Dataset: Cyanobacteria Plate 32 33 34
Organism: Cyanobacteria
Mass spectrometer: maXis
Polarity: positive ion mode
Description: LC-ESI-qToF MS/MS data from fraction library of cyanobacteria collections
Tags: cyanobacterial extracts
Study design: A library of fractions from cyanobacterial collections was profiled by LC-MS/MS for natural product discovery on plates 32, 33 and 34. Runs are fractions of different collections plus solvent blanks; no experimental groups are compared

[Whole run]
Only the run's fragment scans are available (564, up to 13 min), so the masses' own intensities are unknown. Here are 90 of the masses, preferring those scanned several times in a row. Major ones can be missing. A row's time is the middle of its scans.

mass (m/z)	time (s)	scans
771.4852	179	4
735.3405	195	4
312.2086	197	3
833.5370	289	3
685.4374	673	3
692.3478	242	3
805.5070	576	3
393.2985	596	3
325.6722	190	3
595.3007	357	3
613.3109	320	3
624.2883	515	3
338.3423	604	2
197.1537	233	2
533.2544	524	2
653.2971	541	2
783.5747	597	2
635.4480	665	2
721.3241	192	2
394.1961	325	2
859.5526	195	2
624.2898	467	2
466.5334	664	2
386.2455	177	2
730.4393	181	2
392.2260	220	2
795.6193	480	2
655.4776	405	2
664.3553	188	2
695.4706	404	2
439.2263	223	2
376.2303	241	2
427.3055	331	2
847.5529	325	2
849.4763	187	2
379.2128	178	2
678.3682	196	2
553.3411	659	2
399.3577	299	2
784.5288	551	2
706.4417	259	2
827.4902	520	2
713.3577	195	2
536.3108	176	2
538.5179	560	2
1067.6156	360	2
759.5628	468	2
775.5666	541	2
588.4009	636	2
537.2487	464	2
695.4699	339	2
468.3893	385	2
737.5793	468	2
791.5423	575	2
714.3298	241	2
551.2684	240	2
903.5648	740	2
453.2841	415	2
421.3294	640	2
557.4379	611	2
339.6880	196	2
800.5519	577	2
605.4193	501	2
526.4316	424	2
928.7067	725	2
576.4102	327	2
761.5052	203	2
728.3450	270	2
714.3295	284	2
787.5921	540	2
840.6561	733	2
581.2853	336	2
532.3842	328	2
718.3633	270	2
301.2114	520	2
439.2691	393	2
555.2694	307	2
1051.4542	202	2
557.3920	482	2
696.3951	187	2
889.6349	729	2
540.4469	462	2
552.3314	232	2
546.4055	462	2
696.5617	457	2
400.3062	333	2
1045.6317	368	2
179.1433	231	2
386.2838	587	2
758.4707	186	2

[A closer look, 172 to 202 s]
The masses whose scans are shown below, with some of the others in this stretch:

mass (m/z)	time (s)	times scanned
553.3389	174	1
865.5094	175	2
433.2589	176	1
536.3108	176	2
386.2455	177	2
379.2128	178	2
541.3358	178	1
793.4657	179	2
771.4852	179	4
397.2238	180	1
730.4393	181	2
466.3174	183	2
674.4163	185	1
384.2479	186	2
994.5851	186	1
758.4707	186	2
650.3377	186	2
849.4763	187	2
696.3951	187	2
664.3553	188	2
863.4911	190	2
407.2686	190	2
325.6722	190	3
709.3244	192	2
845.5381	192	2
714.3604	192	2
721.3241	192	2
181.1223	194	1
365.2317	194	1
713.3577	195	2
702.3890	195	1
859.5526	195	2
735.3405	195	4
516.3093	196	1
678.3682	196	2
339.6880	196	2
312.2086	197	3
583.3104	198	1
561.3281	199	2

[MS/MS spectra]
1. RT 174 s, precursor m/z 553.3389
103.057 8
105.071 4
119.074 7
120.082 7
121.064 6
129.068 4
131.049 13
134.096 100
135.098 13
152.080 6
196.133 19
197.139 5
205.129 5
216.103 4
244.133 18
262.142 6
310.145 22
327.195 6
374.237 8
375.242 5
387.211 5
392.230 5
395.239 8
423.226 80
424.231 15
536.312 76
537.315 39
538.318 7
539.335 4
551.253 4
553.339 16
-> Ion C31H45N4O5+, likely [M+NH4]+ of C31H41N3O5; structure open. Class: Peptidomimetics.
Annotated peaks:
m/z 121.064 C8H9O+
m/z 131.049 C9H7O+
m/z 134.096 C9H12N+
m/z 196.133 C11H18NO2+
m/z 197.139 C9H17N4O+
m/z 205.129 C7H17N4O3+
m/z 216.103 C13H14NO2+
m/z 244.133 C15H18NO2+
m/z 310.145 C19H20NO3+
m/z 327.195 C21H27O3+
m/z 375.242 C25H31N2O+ loss of C6H14N2O4
m/z 395.239 C29H31O+
m/z 423.226 C25H31N2O4+ loss of C6H14N2O
m/z 536.312 C31H42N3O5+ loss of NH3
m/z 553.339 precursor

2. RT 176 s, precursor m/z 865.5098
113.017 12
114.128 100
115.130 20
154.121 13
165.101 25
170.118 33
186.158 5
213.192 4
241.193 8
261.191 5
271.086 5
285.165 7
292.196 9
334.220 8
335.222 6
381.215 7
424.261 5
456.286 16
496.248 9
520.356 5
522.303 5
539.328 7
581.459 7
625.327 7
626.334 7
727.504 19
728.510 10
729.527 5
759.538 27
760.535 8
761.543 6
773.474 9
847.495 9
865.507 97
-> Low-mass fragments fit 170.118 C9H16NO2+, 114.128 C7H16N+.

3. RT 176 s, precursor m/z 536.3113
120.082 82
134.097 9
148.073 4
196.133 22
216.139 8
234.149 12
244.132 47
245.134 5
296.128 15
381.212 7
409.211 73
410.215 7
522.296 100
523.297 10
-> Elutes with scan 1, and together they fit one molecule, C31H41N3O5, as [M+NH4]+ there and [M+H]+ here. That would make the ion C31H42N3O5+.
Annotated peaks:
m/z 120.082 C8H10N+
m/z 134.097 C9H12N+
m/z 196.133 C11H18NO2+
m/z 216.139 C14H18NO+
m/z 234.149 C14H20NO2+
m/z 244.132 C15H18NO2+
m/z 296.128 C18H18NO3+
m/z 409.211 C24H29N2O4+ loss of C7H13NO
m/z 522.296 C30H40N3O5+ loss of CH2

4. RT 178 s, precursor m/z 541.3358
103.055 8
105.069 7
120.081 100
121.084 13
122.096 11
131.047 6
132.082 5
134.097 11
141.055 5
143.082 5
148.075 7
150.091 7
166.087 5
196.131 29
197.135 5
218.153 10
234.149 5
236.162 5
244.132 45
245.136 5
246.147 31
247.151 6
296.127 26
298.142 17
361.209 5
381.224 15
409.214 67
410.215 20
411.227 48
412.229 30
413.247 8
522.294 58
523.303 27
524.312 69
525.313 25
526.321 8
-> Low-mass fragments fit 134.097 C9H12N+, 120.081 C8H10N+, 103.055 C8H7+. Commonly read as 120.081 (phenylalanine immonium), though other structures fit. Ranked ion formulas (unconfirmed): C28H46N4NaO5+ 0.10.

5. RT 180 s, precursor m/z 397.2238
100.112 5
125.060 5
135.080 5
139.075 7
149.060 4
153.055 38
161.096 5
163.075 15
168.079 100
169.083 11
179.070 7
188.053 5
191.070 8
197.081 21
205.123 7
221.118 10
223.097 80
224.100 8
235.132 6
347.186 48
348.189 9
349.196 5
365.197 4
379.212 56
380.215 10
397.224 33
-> Ion C21H33O7+, likely [M+H]+ of C21H32O7; structure open.
Annotated peaks:
m/z 125.060 C7H9O2+
m/z 135.080 C9H11O+
m/z 139.075 C8H11O2+
m/z 149.060 C9H9O2+
m/z 153.055 C8H9O3+
m/z 161.096 C11H13O+
m/z 163.075 C10H11O2+
m/z 168.079 C9H12O3+•
m/z 179.070 C10H11O3+
m/z 191.070 C11H11O3+
m/z 197.081 C10H13O4+
m/z 205.123 C13H17O2+ loss of C8H16O5
m/z 221.118 C13H17O3+ loss of C8H16O4
m/z 223.097 C12H15O4+ loss of C9H18O3
m/z 235.132 C14H19O3+ loss of C7H14O4
m/z 347.186 C20H27O5+
m/z 365.197 C20H29O6+ loss of CH4O
m/z 379.212 C21H31O6+ loss of H2O
m/z 397.224 precursor

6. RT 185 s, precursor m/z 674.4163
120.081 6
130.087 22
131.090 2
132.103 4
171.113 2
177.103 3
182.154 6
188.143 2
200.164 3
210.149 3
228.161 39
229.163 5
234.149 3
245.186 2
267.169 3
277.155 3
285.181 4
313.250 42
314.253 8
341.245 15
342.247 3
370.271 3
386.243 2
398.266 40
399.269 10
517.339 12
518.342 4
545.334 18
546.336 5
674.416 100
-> Ion C35H56N5O8+, likely [M+H]+ of C35H55N5O8; structure open.
Annotated peaks:
m/z 120.081 C8H10N+
m/z 130.087 C6H12NO2+
m/z 132.103 C6H14NO2+
m/z 171.113 C8H15N2O2+
m/z 177.103 C10H13N2O+
m/z 182.154 C11H20NO+
m/z 188.143 C13H18N+
m/z 200.164 C11H22NO2+
m/z 210.149 C12H20NO2+
m/z 228.161 C12H22NO3+
m/z 234.149 C14H20NO2+
m/z 245.186 C12H25N2O3+
m/z 267.169 C14H23N2O3+
m/z 277.155 C15H21N2O3+
m/z 285.181 C14H25N2O4+
m/z 341.245 C18H33N2O4+
m/z 370.271 C19H36N3O4+
m/z 386.243 C22H32N3O3+
m/z 674.416 precursor

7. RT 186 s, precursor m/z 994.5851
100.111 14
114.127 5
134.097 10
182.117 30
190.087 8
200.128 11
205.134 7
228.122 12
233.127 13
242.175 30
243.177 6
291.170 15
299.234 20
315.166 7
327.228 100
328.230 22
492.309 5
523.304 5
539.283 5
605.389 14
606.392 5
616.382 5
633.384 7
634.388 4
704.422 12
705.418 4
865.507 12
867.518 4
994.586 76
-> Low-mass fragments fit 134.097 C9H12N+, 100.111 C6H14N+.

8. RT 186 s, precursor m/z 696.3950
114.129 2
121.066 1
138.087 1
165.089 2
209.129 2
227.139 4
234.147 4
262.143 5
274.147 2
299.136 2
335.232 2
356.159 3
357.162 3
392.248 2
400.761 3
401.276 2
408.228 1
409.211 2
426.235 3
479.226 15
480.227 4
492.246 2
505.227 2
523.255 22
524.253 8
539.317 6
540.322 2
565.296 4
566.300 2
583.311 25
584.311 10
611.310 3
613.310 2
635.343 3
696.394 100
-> Comes out with scan 6, and the two masses fit one molecule, C35H55N5O8, as [M+H]+ there and [M+Na]+ here. That would make the ion C35H55N5NaO8+.
Annotated peaks:
m/z 121.066 C8H9O+
m/z 138.087 C3H12N3O3+
m/z 234.147 C12H21NNaO2+
m/z 274.147 C8H21N5NaO4+
m/z 479.226 C24H32N4NaO5+
m/z 523.255 C26H36N4NaO6+ loss of C9H19NO2
m/z 565.296 C29H42N4NaO6+ loss of C6H13NO2
m/z 635.343 C33H48N4NaO7+ loss of C2H7NO
m/z 696.394 precursor

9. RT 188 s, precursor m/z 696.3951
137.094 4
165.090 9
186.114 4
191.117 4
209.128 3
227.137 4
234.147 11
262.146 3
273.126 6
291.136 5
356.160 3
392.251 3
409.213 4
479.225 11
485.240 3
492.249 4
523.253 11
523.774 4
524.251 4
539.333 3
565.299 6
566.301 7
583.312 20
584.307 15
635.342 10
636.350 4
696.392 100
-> Elutes with scan 6, and the two masses fit one molecule, C35H55N5O8, as [M+H]+ there and [M+Na]+ here. So this ion is probably C35H55N5NaO8+.
Annotated peaks:
m/z 137.094 C7H14NaO+
m/z 165.090 C10H13O2+
m/z 186.114 C12H14N2+•
m/z 191.117 C11H15N2O+
m/z 209.128 C11H17N2O2+
m/z 262.146 C18H18N2+•
m/z 409.213 C24H29N2O4+
m/z 479.225 C24H32N4NaO5+
m/z 485.240 C25H33N4O6+
m/z 492.249 C26H35N3NaO5+
m/z 523.253 C26H36N4NaO6+ loss of C9H19NO2
m/z 524.251 C25H35N5NaO6+ loss of C10H20O2
m/z 565.299 C29H42N4NaO6+ loss of C6H13NO2
m/z 635.342 C33H48N4NaO7+ loss of C2H7NO
m/z 696.392 precursor

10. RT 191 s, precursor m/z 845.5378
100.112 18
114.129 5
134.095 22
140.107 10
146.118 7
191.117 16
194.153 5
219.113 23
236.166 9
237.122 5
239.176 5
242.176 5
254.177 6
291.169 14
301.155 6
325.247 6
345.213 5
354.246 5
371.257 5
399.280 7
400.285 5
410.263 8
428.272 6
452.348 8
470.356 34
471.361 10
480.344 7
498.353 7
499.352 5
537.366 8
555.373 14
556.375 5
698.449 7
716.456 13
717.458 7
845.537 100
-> Ion C44H73N6O10+, likely [M+H]+ of C44H72N6O10; structure open.
Annotated peaks:
m/z 100.112 C6H14N+
m/z 140.107 C8H14NO+
m/z 146.118 C7H16NO2+
m/z 194.153 C12H20NO+
m/z 219.113 C12H15N2O2+
m/z 239.176 C13H23N2O2+
m/z 242.176 C13H24NO3+
m/z 254.177 C17H22N2+•
m/z 301.155 C17H21N2O3+
m/z 345.213 C15H29N4O5+
m/z 400.285 C25H38NO3+
m/z 452.348 C25H46N3O4+
m/z 716.456 C38H62N5O8+ loss of C6H11NO2
m/z 845.537 precursor

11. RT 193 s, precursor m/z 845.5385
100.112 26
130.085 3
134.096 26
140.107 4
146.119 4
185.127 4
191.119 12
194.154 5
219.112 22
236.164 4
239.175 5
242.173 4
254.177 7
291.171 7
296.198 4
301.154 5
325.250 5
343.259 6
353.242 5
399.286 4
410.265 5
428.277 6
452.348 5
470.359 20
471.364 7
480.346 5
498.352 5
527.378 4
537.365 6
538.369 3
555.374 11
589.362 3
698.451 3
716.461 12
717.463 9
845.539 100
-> Ion C44H73N6O10+, likely [M+H]+ of C44H72N6O10; structure open.
Annotated peaks:
m/z 100.112 C6H14N+
m/z 130.085 C6H12NO2+
m/z 134.096 C9H12N+
m/z 140.107 C8H14NO+
m/z 191.119 C11H15N2O+
m/z 194.154 C12H20NO+
m/z 219.112 C12H15N2O2+
m/z 236.164 C14H22NO2+
m/z 239.175 C13H23N2O2+
m/z 254.177 C14H24NO3+
m/z 291.171 C16H23N2O3+
m/z 301.154 C17H21N2O3+
m/z 325.250 C18H33N2O3+
m/z 410.265 C21H36N3O5+
m/z 452.348 C25H46N3O4+
m/z 470.359 C25H48N3O5+
m/z 538.369 C25H52N3O9+
m/z 589.362 C31H49N4O7+
m/z 717.463 C42H61N4O6+
m/z 845.539 precursor

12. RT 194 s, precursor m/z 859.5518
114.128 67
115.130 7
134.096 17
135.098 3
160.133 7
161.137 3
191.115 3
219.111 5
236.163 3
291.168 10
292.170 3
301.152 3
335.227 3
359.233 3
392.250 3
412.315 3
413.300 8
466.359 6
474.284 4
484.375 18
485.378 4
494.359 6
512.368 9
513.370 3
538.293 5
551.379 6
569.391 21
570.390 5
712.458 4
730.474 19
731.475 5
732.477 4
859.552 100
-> Ion C45H75N6O10+, likely [M+H]+ of C45H74N6O10; structure open. Class: Peptidomimetics.
Annotated peaks:
m/z 114.128 C7H16N+
m/z 134.096 C9H12N+
m/z 160.133 C8H18NO2+
m/z 335.227 C14H31N4O5+
m/z 359.233 C21H31N2O3+
m/z 392.250 C16H34N5O6+
m/z 466.359 C21H48N5O6+
m/z 474.284 C27H40NO6+
m/z 484.375 C26H50N3O5+
m/z 538.293 C30H40N3O6+
m/z 570.390 C33H52N3O5+
m/z 859.552 precursor

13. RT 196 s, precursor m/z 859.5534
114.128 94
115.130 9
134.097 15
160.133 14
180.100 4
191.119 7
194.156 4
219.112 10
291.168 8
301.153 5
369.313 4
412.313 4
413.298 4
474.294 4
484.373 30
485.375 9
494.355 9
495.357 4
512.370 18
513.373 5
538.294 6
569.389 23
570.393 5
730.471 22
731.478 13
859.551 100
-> Ion C45H75N6O10+, likely [M+H]+ of C45H74N6O10; structure open. Class: Peptidomimetics.
Annotated peaks:
m/z 114.128 C7H16N+
m/z 134.097 C9H12N+
m/z 160.133 C8H18NO2+
m/z 191.119 C11H15N2O+
m/z 219.112 C12H15N2O2+
m/z 301.153 C17H21N2O3+
m/z 412.313 C17H42N5O6+
m/z 494.355 C22H48N5O7+
m/z 538.294 C30H40N3O6+
m/z 730.471 C39H64N5O8+ loss of C6H11NO2
m/z 731.478 C43H63N4O6+
m/z 859.551 precursor

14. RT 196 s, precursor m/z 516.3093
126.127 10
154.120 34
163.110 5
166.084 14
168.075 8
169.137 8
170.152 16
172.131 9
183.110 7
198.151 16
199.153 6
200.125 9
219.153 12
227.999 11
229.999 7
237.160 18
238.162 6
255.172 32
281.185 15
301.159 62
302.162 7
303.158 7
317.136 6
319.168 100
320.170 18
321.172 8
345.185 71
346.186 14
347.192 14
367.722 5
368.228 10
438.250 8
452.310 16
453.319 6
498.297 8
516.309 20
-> Ion C25H46N3O6S+, likely [M+H]+ of C25H45N3O6S; structure open. Class: Carboxylic acids and derivatives.
Annotated peaks:
m/z 126.127 C8H16N+
m/z 219.153 C10H23N2OS+
m/z 237.160 C13H21N2O2+
m/z 255.172 C13H23N2O3+
m/z 281.185 C15H25N2O3+
m/z 301.159 C14H25N2O3S+
m/z 319.168 C14H27N2O4S+ loss of C11H19NO2
m/z 345.185 C16H29N2O4S+ loss of C9H17NO2
m/z 452.310 C24H42N3O5+ loss of CH4OS
m/z 498.297 C25H44N3O5S+ loss of H2O
m/z 516.309 precursor
Candidates for C25H45N3O6S [M+H]+, with the chance of each:
Carmaphycin A, CCCCCC(=O)NC(C(=O)NC(CC[S+](C)[O-])C(=O)NC(CC(C)C)C(=O)C1(C)CO1)C(C)C (0.24)
other (0.76)

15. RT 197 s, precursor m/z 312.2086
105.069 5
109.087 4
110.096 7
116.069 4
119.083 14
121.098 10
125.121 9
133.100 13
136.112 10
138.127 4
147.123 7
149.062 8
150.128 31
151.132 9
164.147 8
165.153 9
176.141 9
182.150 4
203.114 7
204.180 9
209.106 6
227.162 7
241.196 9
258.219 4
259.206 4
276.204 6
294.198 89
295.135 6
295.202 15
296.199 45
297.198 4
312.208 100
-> Precursor loses H2O to 294.198. Low-mass fragments fit 150.128 C10H16N+, 138.127 C9H16N+, 136.112 C9H14N+, 110.096 C7H12N+.

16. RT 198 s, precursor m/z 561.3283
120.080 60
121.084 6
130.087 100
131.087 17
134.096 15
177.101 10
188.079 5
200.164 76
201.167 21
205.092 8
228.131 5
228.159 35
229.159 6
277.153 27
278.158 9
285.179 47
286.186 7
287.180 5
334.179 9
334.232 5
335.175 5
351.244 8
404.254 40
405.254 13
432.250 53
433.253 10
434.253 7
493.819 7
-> Low-mass fragments fit 134.096 C9H12N+, 130.087 C6H12NO2+, 120.080 C8H10N+. Commonly read as 120.080 (phenylalanine immonium), though other structures fit.

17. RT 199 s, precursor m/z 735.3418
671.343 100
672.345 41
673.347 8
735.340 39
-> Tentative composition C37H52N4NaO8S+. Another ion of the same compound would help confirm this.

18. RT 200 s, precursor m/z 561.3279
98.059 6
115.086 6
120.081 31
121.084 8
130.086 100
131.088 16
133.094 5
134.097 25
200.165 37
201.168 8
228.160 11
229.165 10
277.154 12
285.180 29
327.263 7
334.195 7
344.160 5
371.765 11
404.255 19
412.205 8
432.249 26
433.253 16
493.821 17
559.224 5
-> Low-mass fragments fit 134.097 C9H12N+, 120.081 C8H10N+, 115.086 C5H11N2O+. Commonly read as 120.081 (phenylalanine immonium), though other structures fit.

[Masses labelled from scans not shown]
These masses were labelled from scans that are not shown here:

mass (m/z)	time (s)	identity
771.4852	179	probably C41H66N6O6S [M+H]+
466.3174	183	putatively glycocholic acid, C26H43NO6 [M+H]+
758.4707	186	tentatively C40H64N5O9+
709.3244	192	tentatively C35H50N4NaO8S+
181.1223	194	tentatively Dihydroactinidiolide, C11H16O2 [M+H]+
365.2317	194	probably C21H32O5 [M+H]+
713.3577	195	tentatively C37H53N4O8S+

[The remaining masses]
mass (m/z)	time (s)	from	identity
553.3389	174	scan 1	probably C31H41N3O5 [M+NH4]+
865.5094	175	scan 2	unlabelled
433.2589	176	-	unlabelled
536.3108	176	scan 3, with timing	probably [M+H]+ of the molecule that gives 553.3389 (C31H41N3O5)
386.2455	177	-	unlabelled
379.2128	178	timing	probably [M+H-H2O]+ of the molecule that gives 397.2238 (C21H32O7)
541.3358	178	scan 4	unlabelled
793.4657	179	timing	probably [M+Na]+ of the molecule that gives 771.4852 (C41H66N6O6S)
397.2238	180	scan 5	probably C21H32O7 [M+H]+
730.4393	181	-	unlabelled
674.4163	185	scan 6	probably C35H55N5O8 [M+H]+
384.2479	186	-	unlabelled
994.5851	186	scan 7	unlabelled
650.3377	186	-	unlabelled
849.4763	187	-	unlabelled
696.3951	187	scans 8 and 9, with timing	probably [M+Na]+ of the molecule that gives 674.4163 (C35H55N5O8)
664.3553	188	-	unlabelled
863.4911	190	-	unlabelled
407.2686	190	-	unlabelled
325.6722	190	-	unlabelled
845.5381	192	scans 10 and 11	probably C44H72N6O10 [M+H]+
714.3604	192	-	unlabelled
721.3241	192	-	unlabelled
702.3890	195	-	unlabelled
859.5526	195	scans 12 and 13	probably C45H74N6O10 [M+H]+
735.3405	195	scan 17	tentatively C37H52N4NaO8S+
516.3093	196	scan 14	probably C25H45N3O6S [M+H]+
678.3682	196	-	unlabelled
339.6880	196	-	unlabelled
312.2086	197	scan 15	unlabelled
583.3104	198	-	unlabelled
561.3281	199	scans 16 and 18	unlabelled

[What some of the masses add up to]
- At 174 s, 2 masses probably come from one molecule, C31H41N3O5: 553.3389 [M+NH4]+ and 536.3108 [M+H]+.
- At 179 s, 2 masses probably come from one molecule, C41H66N6O6S: 771.4852 [M+H]+ and 793.4657 [M+Na]+.
- At 180 s, 2 masses probably come from one molecule, C21H32O7: 397.2238 [M+H]+ and 379.2128 [M+H-H2O]+.
- At 185 s, 2 masses probably come from one molecule, C35H55N5O8: 674.4163 [M+H]+ and 696.3951 [M+Na]+.